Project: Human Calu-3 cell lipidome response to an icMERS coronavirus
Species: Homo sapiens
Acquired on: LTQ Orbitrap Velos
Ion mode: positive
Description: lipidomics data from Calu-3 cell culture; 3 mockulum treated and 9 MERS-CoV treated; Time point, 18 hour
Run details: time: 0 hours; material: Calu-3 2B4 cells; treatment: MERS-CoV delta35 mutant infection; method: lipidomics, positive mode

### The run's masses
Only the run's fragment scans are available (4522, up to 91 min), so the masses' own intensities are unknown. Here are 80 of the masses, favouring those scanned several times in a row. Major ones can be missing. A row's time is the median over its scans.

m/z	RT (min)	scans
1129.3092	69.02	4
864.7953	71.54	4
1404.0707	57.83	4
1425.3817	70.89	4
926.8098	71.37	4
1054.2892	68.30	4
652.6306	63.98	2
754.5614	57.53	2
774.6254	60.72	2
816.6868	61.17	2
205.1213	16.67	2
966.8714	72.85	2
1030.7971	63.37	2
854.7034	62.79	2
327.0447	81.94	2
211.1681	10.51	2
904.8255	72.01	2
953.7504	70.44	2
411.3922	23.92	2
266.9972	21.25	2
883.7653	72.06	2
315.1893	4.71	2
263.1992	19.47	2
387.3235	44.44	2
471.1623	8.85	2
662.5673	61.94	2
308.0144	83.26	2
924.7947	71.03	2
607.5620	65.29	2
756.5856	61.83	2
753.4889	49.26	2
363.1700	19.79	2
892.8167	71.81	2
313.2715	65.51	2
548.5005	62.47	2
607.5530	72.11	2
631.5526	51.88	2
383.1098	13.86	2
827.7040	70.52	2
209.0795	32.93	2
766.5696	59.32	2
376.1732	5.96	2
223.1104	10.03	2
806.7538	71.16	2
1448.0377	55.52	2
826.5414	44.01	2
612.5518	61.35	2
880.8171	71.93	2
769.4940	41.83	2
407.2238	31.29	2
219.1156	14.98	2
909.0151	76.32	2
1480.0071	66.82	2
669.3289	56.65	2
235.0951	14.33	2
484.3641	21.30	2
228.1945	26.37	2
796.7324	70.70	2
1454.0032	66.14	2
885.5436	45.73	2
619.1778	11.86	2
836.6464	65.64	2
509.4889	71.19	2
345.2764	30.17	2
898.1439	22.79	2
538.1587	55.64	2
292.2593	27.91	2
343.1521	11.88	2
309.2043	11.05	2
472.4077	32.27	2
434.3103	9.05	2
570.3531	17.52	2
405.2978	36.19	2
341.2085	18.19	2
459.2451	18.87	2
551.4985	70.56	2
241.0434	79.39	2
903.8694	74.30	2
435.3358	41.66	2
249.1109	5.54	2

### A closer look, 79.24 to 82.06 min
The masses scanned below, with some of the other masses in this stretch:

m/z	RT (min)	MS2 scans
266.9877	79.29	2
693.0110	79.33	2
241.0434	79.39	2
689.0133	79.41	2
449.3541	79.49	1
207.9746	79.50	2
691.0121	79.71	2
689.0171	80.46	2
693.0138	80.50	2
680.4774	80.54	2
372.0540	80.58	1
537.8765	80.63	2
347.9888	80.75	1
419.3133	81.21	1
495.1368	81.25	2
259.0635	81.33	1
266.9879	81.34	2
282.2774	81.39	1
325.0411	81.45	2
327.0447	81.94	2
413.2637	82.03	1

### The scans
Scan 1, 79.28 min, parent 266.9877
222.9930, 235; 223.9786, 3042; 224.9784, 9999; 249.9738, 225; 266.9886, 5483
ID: Likely inorganic or metal-containing ion. Confidence 0.80.

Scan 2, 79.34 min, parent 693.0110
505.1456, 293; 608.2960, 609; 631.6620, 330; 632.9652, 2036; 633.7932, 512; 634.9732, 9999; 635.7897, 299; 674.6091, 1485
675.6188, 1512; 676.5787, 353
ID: Likely inorganic or metal-containing ion. This scan alone may not settle the call. Confidence 0.78.

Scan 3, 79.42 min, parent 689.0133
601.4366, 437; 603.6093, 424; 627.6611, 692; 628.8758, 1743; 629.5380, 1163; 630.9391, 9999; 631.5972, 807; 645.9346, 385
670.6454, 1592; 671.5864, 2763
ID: Likely inorganic or metal-containing ion. This scan alone may not settle the call. Confidence 0.78.

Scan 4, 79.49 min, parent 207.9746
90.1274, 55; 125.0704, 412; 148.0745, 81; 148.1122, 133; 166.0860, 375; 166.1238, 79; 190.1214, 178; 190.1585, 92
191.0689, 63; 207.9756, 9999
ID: No confident match or formula.

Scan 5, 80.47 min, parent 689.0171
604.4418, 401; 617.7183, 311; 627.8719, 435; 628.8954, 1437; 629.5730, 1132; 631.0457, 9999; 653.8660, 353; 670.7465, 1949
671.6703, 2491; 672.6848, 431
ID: Likely inorganic or metal-containing ion. This scan alone may not settle the call. Confidence 0.78.

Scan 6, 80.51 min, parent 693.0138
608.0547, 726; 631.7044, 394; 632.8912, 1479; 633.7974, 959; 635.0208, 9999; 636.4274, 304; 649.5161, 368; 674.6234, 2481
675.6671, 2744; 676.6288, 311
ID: Likely inorganic or metal-containing ion. This scan alone may not settle the call. Confidence 0.76.

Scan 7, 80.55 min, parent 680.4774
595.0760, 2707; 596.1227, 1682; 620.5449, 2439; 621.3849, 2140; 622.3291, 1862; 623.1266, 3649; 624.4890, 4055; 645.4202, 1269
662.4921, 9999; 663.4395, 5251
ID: Tentative composition C42H67NO4P+. Another ion of the same compound would help confirm this.

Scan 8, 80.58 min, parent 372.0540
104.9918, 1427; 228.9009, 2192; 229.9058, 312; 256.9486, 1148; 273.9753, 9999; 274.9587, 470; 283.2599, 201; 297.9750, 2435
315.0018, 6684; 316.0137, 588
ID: Likely inorganic or metal-containing ion. Confidence 0.80.

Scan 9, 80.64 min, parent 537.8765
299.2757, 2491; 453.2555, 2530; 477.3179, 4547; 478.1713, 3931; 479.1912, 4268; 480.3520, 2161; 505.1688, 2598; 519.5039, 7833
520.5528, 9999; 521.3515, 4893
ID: Likely inorganic or metal-containing ion. This scan alone may not settle the call. Confidence 0.78.

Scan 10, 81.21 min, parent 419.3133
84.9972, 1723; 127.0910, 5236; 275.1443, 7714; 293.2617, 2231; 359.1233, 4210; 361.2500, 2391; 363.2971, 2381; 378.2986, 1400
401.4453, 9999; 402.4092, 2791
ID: Tentative composition C26H43O4+. This scan alone may not settle the call. Some main peaks are unassigned, so the spectrum may be mixed.

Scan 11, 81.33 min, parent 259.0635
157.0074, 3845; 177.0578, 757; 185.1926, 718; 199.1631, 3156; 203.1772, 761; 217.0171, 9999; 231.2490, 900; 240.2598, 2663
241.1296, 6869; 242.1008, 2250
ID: Mass differences fit C3H6 to 217.0171.

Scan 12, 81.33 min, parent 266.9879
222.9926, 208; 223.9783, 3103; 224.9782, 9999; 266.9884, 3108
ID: Likely inorganic or metal-containing ion. Confidence 0.80.

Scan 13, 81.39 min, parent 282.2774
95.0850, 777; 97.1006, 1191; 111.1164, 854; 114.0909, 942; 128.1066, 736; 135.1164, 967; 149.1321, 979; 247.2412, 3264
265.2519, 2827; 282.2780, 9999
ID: Tentatively the lipid FA 18:1 amide (C18H35NO, [M+H]+). Confidence 0.61.
Peak assignments:
- 95.0850 C7H11+
- 97.1006 C7H13+
- 111.1164 C8H15+
- 114.0909 C6H12NO+
- 128.1066 C7H14NO+
- 135.1164 C10H15+
- 149.1321 C11H17+
- 247.2412 C18H31+
- 265.2519 C18H33O+
- 282.2780 precursor

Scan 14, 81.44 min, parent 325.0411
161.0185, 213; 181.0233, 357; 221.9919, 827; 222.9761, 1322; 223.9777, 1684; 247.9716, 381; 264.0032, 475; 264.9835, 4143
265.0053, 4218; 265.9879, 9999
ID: Reads as calcium adduct ion (CaC16H15NO2S+). Confidence 0.63.

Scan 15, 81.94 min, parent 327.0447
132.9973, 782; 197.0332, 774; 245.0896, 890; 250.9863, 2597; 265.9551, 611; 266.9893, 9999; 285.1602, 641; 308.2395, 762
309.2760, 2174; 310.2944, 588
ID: Tentative composition C13H15N2O4S2+. Confidence 0.66.
Peak assignments:
- 266.9893 C10H7N2O3S2+
Ranked candidates for C13H14N2O4S2 [M+H]+:
- Gliotoxin, CN1C(=O)C23CC4=CC=CC(O)C4N2C(=O)C1(CO)SS3: 0.36
- not listed: 0.64

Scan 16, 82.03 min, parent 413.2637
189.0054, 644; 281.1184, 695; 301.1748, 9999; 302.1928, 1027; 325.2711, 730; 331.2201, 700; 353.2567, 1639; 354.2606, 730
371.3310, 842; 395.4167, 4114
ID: Tentative composition C24H38NaO4+. This scan alone may not settle the call.

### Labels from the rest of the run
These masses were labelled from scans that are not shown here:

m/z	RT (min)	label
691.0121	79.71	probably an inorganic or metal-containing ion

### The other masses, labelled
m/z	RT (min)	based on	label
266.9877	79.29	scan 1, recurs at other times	probably an inorganic or metal-containing ion (perhaps background, or a peak's tail)
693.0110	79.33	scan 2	probably an inorganic or metal-containing ion
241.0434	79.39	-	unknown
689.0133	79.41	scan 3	probably an inorganic or metal-containing ion
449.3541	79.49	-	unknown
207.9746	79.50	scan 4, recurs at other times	unknown (perhaps background, or a peak's tail)
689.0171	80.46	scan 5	probably an inorganic or metal-containing ion
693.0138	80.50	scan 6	probably an inorganic or metal-containing ion
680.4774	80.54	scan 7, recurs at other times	tentatively C42H67NO4P+ (perhaps background, or a peak's tail)
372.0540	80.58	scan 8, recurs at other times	probably an inorganic or metal-containing ion (perhaps background, or a peak's tail)
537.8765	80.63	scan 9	probably an inorganic or metal-containing ion
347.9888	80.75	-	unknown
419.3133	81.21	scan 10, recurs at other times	tentatively C26H43O4+ (the spectrum may be mixed) (perhaps background, or a peak's tail)
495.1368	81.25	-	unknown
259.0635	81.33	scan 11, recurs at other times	unknown (perhaps background, or a peak's tail)
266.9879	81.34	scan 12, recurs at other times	probably an inorganic or metal-containing ion (perhaps background, or a peak's tail)
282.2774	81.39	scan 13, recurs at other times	tentatively FA 18:1 amide, C18H35NO [M+H]+, usually a lab contaminant (perhaps background, or a peak's tail)
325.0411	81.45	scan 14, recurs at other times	probably a calcium adduct ion (perhaps background, or a peak's tail)
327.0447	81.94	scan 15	tentatively C13H15N2O4S2+
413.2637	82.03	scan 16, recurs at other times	tentatively C24H38NaO4+ (perhaps background, or a peak's tail)